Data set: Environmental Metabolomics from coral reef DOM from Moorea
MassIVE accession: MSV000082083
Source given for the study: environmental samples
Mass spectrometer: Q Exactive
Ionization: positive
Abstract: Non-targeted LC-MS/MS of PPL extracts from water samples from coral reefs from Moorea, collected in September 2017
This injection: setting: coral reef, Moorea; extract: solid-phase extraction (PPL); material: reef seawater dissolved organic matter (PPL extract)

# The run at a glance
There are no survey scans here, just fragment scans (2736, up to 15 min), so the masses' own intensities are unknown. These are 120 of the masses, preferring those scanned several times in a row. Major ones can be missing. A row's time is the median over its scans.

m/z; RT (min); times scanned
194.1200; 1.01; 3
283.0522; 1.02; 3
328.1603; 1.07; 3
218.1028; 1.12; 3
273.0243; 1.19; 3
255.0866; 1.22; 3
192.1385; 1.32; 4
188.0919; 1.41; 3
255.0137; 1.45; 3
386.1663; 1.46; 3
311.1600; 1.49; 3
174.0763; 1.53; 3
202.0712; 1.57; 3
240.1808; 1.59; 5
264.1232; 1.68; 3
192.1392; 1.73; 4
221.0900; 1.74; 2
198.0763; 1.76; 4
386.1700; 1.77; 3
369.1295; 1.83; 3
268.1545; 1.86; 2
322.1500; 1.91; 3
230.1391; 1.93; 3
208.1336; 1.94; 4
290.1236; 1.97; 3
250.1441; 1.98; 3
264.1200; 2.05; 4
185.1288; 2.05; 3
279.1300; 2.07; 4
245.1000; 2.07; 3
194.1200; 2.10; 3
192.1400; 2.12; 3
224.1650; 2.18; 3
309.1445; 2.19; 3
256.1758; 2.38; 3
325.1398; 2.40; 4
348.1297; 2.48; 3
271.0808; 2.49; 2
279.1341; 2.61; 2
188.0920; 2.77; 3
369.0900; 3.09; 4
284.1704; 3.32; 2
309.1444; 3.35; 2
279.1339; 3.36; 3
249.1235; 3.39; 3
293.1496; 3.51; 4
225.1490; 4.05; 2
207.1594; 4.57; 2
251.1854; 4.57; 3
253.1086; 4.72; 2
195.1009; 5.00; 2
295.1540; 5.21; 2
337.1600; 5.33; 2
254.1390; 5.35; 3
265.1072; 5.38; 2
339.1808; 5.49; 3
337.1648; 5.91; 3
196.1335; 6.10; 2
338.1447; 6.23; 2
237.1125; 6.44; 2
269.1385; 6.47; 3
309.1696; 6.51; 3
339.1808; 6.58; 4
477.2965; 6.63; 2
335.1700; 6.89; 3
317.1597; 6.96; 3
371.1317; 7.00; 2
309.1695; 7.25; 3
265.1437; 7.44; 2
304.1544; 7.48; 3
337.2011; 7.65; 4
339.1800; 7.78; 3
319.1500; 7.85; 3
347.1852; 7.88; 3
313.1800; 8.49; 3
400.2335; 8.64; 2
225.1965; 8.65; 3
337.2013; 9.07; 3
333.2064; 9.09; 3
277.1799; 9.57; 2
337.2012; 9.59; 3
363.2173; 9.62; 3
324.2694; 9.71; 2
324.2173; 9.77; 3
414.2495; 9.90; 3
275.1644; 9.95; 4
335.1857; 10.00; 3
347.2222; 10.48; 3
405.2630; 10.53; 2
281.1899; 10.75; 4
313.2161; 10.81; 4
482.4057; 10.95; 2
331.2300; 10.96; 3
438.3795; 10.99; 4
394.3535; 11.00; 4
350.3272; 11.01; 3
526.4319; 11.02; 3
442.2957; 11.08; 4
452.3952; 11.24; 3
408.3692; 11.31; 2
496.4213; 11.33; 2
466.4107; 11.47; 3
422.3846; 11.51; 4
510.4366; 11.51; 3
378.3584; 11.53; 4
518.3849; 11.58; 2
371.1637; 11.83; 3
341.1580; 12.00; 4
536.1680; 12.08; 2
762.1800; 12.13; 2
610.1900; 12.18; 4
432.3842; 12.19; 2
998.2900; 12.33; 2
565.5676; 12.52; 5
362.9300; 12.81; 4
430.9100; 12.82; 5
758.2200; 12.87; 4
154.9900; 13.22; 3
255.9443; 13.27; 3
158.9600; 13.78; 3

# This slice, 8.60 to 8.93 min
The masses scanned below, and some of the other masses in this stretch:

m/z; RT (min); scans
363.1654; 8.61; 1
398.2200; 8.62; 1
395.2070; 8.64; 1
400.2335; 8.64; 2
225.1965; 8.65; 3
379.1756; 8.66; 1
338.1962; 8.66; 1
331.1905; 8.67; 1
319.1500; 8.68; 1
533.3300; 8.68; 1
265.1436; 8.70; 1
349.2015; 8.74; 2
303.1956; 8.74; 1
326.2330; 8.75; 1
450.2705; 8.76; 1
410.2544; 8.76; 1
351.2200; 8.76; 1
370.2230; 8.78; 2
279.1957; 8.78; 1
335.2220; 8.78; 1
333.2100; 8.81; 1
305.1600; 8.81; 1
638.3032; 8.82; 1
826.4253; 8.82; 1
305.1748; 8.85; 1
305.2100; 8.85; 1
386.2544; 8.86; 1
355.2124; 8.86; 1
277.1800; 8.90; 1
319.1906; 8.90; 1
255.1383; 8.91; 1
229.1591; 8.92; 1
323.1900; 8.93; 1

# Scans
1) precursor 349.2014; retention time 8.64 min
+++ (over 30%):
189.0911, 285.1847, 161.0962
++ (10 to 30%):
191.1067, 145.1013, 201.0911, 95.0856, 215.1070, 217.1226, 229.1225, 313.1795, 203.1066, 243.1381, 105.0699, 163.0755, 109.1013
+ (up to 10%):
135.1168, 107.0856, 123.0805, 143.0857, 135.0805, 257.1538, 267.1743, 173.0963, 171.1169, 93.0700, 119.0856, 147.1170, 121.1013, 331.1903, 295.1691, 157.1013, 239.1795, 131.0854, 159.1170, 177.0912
Ion formula C20H29O5+; adduct and structure open. Confidence 1.00.
Assigned peaks:
331.1903: C20H27O4+ (loss of H2O)
313.1795: C20H25O3+ (loss of 2 H2O)
295.1691: C20H23O2+ (loss of 3 H2O)
285.1847: C19H25O2+ (loss of CH2O2 + H2O)
267.1743: C19H23O+
257.1538: C17H21O2+ (loss of C3H8O3)
243.1381: C16H19O2+
239.1795: C18H23+
229.1225: C15H17O2+
217.1226: C14H17O2+
215.1070: C14H15O2+
203.1066: C13H15O2+
201.0911: C13H13O2+
191.1067: C12H15O2+
189.0911: C12H13O2+
177.0912: C11H13O2+
173.0963: C12H13O+
171.1169: C13H15+
163.0755: C10H11O2+
161.0962: C11H13O+
159.1170: C12H15+
157.1013: C12H13+
147.1170: C11H15+
143.0857: C11H11+
135.1168: C10H15+
135.0805: C9H11O+
123.0805: C8H11O+
121.1013: C9H13+
119.0856: C9H11+
109.1013: C8H13+
107.0856: C8H11+
105.0699: C8H9+
95.0856: C7H11+
93.0700: C7H9+

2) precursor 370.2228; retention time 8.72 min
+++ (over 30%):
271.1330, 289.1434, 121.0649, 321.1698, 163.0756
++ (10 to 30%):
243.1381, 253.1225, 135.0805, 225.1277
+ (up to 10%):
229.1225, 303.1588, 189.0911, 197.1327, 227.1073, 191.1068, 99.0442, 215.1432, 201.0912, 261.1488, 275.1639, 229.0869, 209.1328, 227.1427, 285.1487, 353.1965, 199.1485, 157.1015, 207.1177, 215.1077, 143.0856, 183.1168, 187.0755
Ion C19H32NO6+, likely [M+NH4]+ of C19H28O6; structure open. Confidence 0.99.
Assigned peaks:
321.1698: C18H25O5+
303.1588: C18H23O4+
289.1434: C17H21O4+
285.1487: C18H21O3+
275.1639: C17H23O3+
271.1330: C17H19O3+
261.1488: C16H21O3+
253.1225: C17H17O2+
243.1381: C16H19O2+
227.1427: C16H19O+
225.1277: C16H17O+
209.1328: C16H17+
201.0912: C13H13O2+
197.1327: C15H17+
191.1068: C12H15O2+
189.0911: C12H13O2+
163.0756: C10H11O2+
135.0805: C9H11O+
121.0649: C8H9O+
99.0442: C5H7O2+

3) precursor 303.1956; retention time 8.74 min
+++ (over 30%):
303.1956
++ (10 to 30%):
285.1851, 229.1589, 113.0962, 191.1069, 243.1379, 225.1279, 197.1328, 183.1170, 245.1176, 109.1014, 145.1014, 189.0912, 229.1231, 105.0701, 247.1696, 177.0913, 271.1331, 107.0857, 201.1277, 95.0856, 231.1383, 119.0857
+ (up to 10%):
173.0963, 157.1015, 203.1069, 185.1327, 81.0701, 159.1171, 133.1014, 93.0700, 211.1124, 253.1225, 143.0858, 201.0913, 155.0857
Ion formula C19H27O3+; adduct and structure open. Confidence 0.99.
Assigned peaks:
303.1956: C19H27O3+ (precursor)
285.1851: C19H25O2+ (loss of H2O)
247.1696: C16H23O2+ (loss of C3H4O)
245.1176: C15H17O3+ (loss of C4H10)
243.1379: C16H19O2+ (loss of C3H8O)
231.1383: C15H19O2+ (loss of C4H8O)
229.1589: C16H21O+ (loss of C3H6O2)
229.1231: C15H17O2+ (loss of C4H10O)
225.1279: C16H17O+
203.1069: C13H15O2+
201.1277: C14H17O+
201.0913: C13H13O2+
197.1328: C15H17+
191.1069: C12H15O2+
189.0912: C12H13O2+
185.1327: C14H17+
183.1170: C14H15+
177.0913: C11H13O2+
173.0963: C12H13O+
159.1171: C12H15+
157.1015: C12H13+
155.0857: C12H11+
143.0858: C11H11+
133.1014: C10H13+
119.0857: C9H11+
113.0962: C7H13O+
109.1014: C8H13+
107.0857: C8H11+
105.0701: C8H9+
95.0856: C7H11+
93.0700: C7H9+
81.0701: C6H9+

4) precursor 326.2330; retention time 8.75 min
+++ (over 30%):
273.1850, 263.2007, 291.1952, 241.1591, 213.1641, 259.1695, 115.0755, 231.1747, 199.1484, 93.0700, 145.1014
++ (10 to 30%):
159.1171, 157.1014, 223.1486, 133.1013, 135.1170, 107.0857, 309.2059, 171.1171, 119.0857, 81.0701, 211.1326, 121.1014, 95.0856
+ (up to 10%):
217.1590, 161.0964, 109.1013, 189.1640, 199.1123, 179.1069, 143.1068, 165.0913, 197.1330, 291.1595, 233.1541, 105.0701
Ion formula C18H32NO4+; adduct and structure open. Confidence 1.00.
Assigned peaks:
309.2059: C18H29O4+ (loss of NH3)
291.1952: C18H27O3+ (loss of H2O + NH3)
273.1850: C18H25O2+ (loss of 2 H2O + NH3)
263.2007: C17H27O2+ (loss of CH5NO2)
259.1695: C17H23O2+
241.1591: C17H21O+
233.1541: C15H21O2+
231.1747: C16H23O+
223.1486: C17H19+
217.1590: C15H21O+
213.1641: C16H21+
211.1326: C12H19O3+
199.1484: C15H19+
197.1330: C15H17+
189.1640: C14H21+
179.1069: C11H15O2+
171.1171: C13H15+
165.0913: C10H13O2+
161.0964: C11H13O+
159.1171: C12H15+
157.1014: C12H13+
143.1068: C8H15O2+
135.1170: C10H15+
133.1013: C10H13+
121.1014: C9H13+
119.0857: C9H11+
115.0755: C6H11O2+
109.1013: C8H13+
107.0857: C8H11+
105.0701: C8H9+
95.0856: C7H11+
93.0700: C7H9+
81.0701: C6H9+

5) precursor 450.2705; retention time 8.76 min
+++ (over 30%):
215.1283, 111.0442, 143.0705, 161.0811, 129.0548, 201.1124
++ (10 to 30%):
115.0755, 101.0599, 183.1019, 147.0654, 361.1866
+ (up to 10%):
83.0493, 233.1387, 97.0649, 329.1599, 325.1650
Ion C21H40NO9+, likely [M+NH4]+ of C21H36O9; structure open. Confidence 0.98.
Assigned peaks:
361.1866: C17H29O8+ (loss of C4H11NO)
233.1387: C11H21O5+
215.1283: C11H19O4+
201.1124: C10H17O4+
183.1019: C10H15O3+
161.0811: C7H13O4+
147.0654: C6H11O4+
143.0705: C7H11O3+
129.0548: C6H9O3+
115.0755: C6H11O2+
111.0442: C6H7O2+
101.0599: C5H9O2+
97.0649: C6H9O+
83.0493: C5H7O+

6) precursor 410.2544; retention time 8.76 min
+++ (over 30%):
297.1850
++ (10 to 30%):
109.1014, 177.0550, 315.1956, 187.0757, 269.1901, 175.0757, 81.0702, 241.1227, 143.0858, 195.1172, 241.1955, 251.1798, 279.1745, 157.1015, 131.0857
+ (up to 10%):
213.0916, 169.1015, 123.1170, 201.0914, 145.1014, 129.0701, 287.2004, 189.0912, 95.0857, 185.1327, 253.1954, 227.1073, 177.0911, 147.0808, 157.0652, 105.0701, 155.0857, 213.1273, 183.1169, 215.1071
Ion C22H36NO6+, likely [M+NH4]+ of C22H32O6; structure open. Confidence 0.99.
Assigned peaks:
315.1956: C20H27O3+
297.1850: C20H25O2+
287.2004: C19H27O2+
279.1745: C20H23O+
269.1901: C19H25O+
253.1954: C19H25+
251.1798: C19H23+
241.1955: C18H25+
215.1071: C14H15O2+
213.1273: C15H17O+
213.0916: C14H13O2+
201.0914: C13H13O2+
195.1172: C15H15+
189.0912: C12H13O2+
187.0757: C12H11O2+
185.1327: C14H17+
183.1169: C14H15+
177.0911: C11H13O2+
177.0550: C10H9O3+
175.0757: C11H11O2+
169.1015: C13H13+
157.1015: C12H13+
157.0652: C11H9O+
155.0857: C12H11+
147.0808: C10H11O+
143.0858: C11H11+
129.0701: C10H9+
123.1170: C9H15+
109.1014: C8H13+
105.0701: C8H9+
95.0857: C7H11+
81.0702: C6H9+

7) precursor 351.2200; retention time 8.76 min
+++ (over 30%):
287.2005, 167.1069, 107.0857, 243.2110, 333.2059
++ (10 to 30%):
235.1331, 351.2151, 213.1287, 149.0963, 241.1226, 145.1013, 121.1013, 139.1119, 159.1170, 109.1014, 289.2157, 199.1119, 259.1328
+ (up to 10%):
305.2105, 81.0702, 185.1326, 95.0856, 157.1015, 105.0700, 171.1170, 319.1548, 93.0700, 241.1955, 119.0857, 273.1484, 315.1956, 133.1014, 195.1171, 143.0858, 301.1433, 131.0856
Tentative formulas, best first: C19H32N2O2P+ 0.13. Small ions: 171.1170 C13H15+, 159.1170 C12H15+, 157.1015 C12H13+, 149.0963 C10H13O+, 143.0858 C11H11+, 139.1119 C9H15O+, 133.1014 C10H13+, 121.1013 C9H13+, 119.0857 C9H11+, 109.1014 C8H13+, 107.0857 C8H11+, 105.0700 C8H9+, 95.0856 C7H11+, 93.0700 C7H9+, 81.0702 C6H9+.

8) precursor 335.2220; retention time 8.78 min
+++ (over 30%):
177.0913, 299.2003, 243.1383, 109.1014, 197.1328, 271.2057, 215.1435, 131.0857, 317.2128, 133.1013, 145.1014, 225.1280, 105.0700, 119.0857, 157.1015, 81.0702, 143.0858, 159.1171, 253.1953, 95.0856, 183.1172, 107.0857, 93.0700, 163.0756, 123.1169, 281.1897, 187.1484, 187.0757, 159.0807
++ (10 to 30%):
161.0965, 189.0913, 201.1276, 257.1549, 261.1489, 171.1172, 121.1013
Ion formula C20H31O4+; adduct and structure open. Confidence 1.00.
Assigned peaks:
299.2003: C20H27O2+ (loss of 2 H2O)
281.1897: C20H25O+ (loss of 3 H2O)
271.2057: C19H27O+ (loss of CH2O2 + H2O)
261.1489: C16H21O3+ (loss of C4H10O)
257.1549: C17H21O2+
253.1953: C19H25+
215.1435: C15H19O+
201.1276: C14H17O+
189.0913: C12H13O2+
187.1484: C14H19+
183.1172: C14H15+
177.0913: C11H13O2+
171.1172: C13H15+
163.0756: C10H11O2+
161.0965: C11H13O+
159.1171: C12H15+
159.0807: C11H11O+
157.1015: C12H13+
143.0858: C11H11+
133.1013: C10H13+
123.1169: C9H15+
121.1013: C9H13+
119.0857: C9H11+
109.1014: C8H13+
107.0857: C8H11+
105.0700: C8H9+
95.0856: C7H11+
93.0700: C7H9+
81.0702: C6H9+

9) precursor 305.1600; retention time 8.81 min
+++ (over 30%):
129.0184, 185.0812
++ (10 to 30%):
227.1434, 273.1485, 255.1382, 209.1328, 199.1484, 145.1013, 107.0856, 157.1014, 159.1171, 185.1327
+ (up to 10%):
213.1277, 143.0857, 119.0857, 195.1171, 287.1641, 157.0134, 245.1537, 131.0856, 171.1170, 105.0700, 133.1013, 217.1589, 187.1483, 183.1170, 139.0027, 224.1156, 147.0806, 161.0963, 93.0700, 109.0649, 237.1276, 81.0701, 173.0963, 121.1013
Ion C14H25O7+, likely [M+H]+ of C14H24O7; structure open. Confidence 0.98.
Assigned peaks:
185.0812: C9H13O4+
173.0963: C12H13O+
171.1170: C13H15+
161.0963: C11H13O+
159.1171: C12H15+
157.1014: C12H13+
157.0134: C6H5O5+
147.0806: C10H11O+
143.0857: C11H11+
133.1013: C10H13+
129.0184: C5H5O4+
121.1013: C9H13+
119.0857: C9H11+
109.0649: C7H9O+
107.0856: C8H11+
105.0700: C8H9+
93.0700: C7H9+
81.0701: C6H9+

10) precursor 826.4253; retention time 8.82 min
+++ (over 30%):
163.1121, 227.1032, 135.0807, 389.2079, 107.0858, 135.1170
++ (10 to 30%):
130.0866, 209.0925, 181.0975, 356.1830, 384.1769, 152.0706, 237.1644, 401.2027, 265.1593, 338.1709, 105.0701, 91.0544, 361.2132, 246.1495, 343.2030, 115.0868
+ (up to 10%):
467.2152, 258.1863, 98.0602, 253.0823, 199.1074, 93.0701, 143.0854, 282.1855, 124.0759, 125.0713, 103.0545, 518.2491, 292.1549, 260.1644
Small ions: 163.1121 C11H15O+, 152.0706 C8H10NO2+, 143.0854 C11H11+, 135.1170 C10H15+, 135.0807 C9H11O+, 130.0866 C6H12NO2+, 125.0713 C6H9N2O+, 124.0759 C7H10NO+, 115.0868 C5H11N2O+, 107.0858 C8H11+, 105.0701 C8H9+, 103.0545 C8H7+, 98.0602 C5H8NO+, 93.0701 C7H9+, 91.0544 C7H7+.

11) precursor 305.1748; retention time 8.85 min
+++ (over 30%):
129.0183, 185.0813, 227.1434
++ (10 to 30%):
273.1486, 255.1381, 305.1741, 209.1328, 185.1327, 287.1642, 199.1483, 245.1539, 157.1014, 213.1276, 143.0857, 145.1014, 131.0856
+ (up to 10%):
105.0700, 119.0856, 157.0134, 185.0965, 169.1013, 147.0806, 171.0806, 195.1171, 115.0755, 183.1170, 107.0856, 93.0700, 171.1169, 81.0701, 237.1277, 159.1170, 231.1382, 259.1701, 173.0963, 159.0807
Ion formula C18H25O4+; adduct and structure open. This scan alone may not settle the call. Confidence 0.94.
Assigned peaks:
305.1741: C18H25O4+ (precursor)
287.1642: C18H23O3+ (loss of H2O)
273.1486: C17H21O3+ (loss of CH4O)
259.1701: C17H23O2+ (loss of CH2O2)
255.1381: C17H19O2+
245.1539: C16H21O2+ (loss of C2H4O2)
237.1277: C17H17O+
231.1382: C15H19O2+ (loss of C3H6O2)
227.1434: C16H19O+ (loss of C2H6O3)
213.1276: C15H17O+ (loss of C3H8O3)
209.1328: C16H17+
199.1483: C15H19+
195.1171: C15H15+
185.1327: C14H17+
185.0965: C13H13O+
185.0813: C9H13O4+
183.1170: C14H15+
173.0963: C12H13O+
171.1169: C13H15+
171.0806: C12H11O+
169.1013: C13H13+
159.1170: C12H15+
159.0807: C11H11O+
157.1014: C12H13+
147.0806: C10H11O+
143.0857: C11H11+
129.0183: C5H5O4+
119.0856: C9H11+
115.0755: C6H11O2+
107.0856: C8H11+
105.0700: C8H9+
93.0700: C7H9+
81.0701: C6H9+

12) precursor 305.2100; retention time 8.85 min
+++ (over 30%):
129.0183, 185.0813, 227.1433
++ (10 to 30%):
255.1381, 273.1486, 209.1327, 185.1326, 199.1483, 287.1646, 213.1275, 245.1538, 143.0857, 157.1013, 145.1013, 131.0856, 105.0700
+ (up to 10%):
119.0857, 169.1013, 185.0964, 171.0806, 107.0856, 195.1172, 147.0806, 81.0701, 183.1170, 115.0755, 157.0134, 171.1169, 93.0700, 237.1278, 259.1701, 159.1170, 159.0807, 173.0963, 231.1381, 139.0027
Small ions: 171.1169 C13H15+, 159.1170 C12H15+, 157.1013 C12H13+, 143.0857 C11H11+, 119.0857 C9H11+, 115.0755 C6H11O2+, 107.0856 C8H11+, 105.0700 C8H9+, 93.0700 C7H9+, 81.0701 C6H9+.

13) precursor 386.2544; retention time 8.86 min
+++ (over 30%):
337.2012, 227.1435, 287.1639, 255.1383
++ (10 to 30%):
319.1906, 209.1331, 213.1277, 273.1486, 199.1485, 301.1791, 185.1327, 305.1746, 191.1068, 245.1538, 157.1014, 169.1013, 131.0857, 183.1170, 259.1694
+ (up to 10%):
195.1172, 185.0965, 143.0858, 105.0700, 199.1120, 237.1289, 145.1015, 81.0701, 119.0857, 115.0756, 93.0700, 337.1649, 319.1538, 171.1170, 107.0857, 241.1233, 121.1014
Ion C20H36NO6+, likely [M+NH4]+ of C20H32O6; structure open. Confidence 0.99.
Assigned peaks:
337.2012: C19H29O5+
319.1906: C19H27O4+
305.1746: C18H25O4+
287.1639: C18H23O3+
273.1486: C17H21O3+
259.1694: C17H23O2+
255.1383: C17H19O2+
209.1331: C16H17+
199.1485: C15H19+
199.1120: C14H15O+
195.1172: C15H15+
191.1068: C12H15O2+
185.1327: C14H17+
185.0965: C13H13O+
183.1170: C14H15+
171.1170: C13H15+
169.1013: C13H13+
157.1014: C12H13+
143.0858: C11H11+
121.1014: C9H13+
119.0857: C9H11+
115.0756: C6H11O2+
107.0857: C8H11+
105.0700: C8H9+
93.0700: C7H9+
81.0701: C6H9+

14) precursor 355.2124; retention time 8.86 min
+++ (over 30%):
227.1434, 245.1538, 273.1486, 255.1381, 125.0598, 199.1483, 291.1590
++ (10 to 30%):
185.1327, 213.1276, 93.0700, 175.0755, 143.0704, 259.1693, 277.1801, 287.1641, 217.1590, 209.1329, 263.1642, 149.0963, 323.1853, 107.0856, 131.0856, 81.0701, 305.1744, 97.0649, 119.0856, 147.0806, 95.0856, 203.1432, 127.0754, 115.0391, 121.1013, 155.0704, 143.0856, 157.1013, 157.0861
Ion C19H31O6+, likely [M+H]+ of C19H30O6; structure open. Confidence 0.95.
Assigned peaks:
323.1853: C18H27O5+ (loss of CH4O)
305.1744: C18H25O4+
291.1590: C17H23O4+
287.1641: C18H23O3+
277.1801: C17H25O3+ (loss of C2H6O3)
273.1486: C17H21O3+
263.1642: C16H23O3+ (loss of C3H8O3)
259.1693: C17H23O2+
255.1381: C17H19O2+
245.1538: C16H21O2+
227.1434: C16H19O+
217.1590: C15H21O+
209.1329: C16H17+
203.1432: C14H19O+
185.1327: C14H17+
175.0755: C11H11O2+
157.1013: C12H13+
157.0861: C8H13O3+
155.0704: C8H11O3+
149.0963: C10H13O+
147.0806: C10H11O+
143.0856: C11H11+
143.0704: C7H11O3+
127.0754: C7H11O2+
125.0598: C7H9O2+
121.1013: C9H13+
119.0856: C9H11+
115.0391: C5H7O3+
107.0856: C8H11+
97.0649: C6H9O+
95.0856: C7H11+
93.0700: C7H9+
81.0701: C6H9+

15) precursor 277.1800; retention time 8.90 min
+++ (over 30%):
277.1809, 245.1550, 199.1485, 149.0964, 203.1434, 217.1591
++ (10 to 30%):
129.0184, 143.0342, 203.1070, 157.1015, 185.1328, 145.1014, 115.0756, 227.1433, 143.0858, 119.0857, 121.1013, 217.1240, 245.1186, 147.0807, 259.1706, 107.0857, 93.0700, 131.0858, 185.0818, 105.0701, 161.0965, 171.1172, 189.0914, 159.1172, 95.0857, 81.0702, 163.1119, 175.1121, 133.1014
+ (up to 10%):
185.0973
Ion formula C17H25O3+; adduct and structure open. Confidence 1.00.
Assigned peaks:
277.1809: C17H25O3+ (precursor)
259.1706: C17H23O2+ (loss of H2O)
227.1433: C16H19O+
217.1591: C15H21O+ (loss of C2H4O2)
203.1434: C14H19O+ (loss of C3H6O2)
203.1070: C13H15O2+ (loss of C4H10O)
199.1485: C15H19+ (loss of C2H6O3)
189.0914: C12H13O2+ (loss of C5H12O)
185.1328: C14H17+ (loss of C3H8O3)
175.1121: C12H15O+
171.1172: C13H15+
163.1119: C11H15O+
161.0965: C11H13O+
159.1172: C12H15+
157.1015: C12H13+
149.0964: C10H13O+
147.0807: C10H11O+
143.0858: C11H11+
133.1014: C10H13+
121.1013: C9H13+
119.0857: C9H11+
115.0756: C6H11O2+
107.0857: C8H11+
105.0701: C8H9+
95.0857: C7H11+
93.0700: C7H9+
81.0702: C6H9+

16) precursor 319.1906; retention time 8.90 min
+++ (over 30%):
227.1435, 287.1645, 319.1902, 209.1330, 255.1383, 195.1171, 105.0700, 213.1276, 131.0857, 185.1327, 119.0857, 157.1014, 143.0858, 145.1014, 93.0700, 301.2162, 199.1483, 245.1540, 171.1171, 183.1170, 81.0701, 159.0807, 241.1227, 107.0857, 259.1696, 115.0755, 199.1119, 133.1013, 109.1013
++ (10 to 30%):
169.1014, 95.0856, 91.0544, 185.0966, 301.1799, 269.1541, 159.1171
Ion formula C19H27O4+; adduct and structure open. Confidence 0.99.
Assigned peaks:
319.1902: C19H27O4+ (precursor)
301.1799: C19H25O3+ (loss of H2O)
287.1645: C18H23O3+ (loss of CH4O)
269.1541: C18H21O2+
259.1696: C17H23O2+ (loss of C2H4O2)
255.1383: C17H19O2+
245.1540: C16H21O2+ (loss of C3H6O2)
241.1227: C16H17O2+
227.1435: C16H19O+ (loss of C3H8O3)
213.1276: C15H17O+
209.1330: C16H17+
199.1483: C15H19+
199.1119: C14H15O+
185.1327: C14H17+
185.0966: C13H13O+
183.1170: C14H15+
171.1171: C13H15+
169.1014: C13H13+
159.1171: C12H15+
159.0807: C11H11O+
157.1014: C12H13+
143.0858: C11H11+
133.1013: C10H13+
119.0857: C9H11+
115.0755: C6H11O2+
109.1013: C8H13+
107.0857: C8H11+
105.0700: C8H9+
95.0856: C7H11+
93.0700: C7H9+
91.0544: C7H7+
81.0701: C6H9+

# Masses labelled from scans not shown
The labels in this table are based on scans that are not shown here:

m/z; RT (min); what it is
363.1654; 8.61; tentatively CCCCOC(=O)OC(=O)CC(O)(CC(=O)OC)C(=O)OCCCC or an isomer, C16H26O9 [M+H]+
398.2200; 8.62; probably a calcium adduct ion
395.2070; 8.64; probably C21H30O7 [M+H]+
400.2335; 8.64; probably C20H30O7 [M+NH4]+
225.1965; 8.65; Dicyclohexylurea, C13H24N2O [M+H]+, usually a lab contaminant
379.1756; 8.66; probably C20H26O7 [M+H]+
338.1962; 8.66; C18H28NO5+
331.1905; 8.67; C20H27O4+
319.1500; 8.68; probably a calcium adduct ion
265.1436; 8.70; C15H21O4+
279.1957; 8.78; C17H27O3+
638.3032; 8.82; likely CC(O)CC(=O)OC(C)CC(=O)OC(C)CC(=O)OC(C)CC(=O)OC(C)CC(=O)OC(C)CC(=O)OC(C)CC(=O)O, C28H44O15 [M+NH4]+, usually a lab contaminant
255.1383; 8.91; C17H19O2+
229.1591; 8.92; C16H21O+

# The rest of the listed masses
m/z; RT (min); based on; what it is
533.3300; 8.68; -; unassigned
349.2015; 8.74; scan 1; C20H29O5+
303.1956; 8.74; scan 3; C19H27O3+
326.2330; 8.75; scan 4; C18H32NO4+
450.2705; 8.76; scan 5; probably C21H36O9 [M+NH4]+
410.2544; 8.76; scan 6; probably C22H32O6 [M+NH4]+
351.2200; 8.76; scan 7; unassigned
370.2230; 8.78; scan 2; probably C19H28O6 [M+NH4]+
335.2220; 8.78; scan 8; C20H31O4+
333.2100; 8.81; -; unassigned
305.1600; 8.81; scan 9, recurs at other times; probably C14H24O7 [M+H]+ (perhaps background, or a peak's tail)
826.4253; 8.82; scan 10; unassigned
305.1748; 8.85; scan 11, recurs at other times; probably C18H25O4+ (perhaps background, or a peak's tail)
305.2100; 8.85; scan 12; unassigned
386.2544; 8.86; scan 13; probably C20H32O6 [M+NH4]+
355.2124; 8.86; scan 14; probably C19H30O6 [M+H]+
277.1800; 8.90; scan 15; C17H25O3+
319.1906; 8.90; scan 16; C19H27O4+
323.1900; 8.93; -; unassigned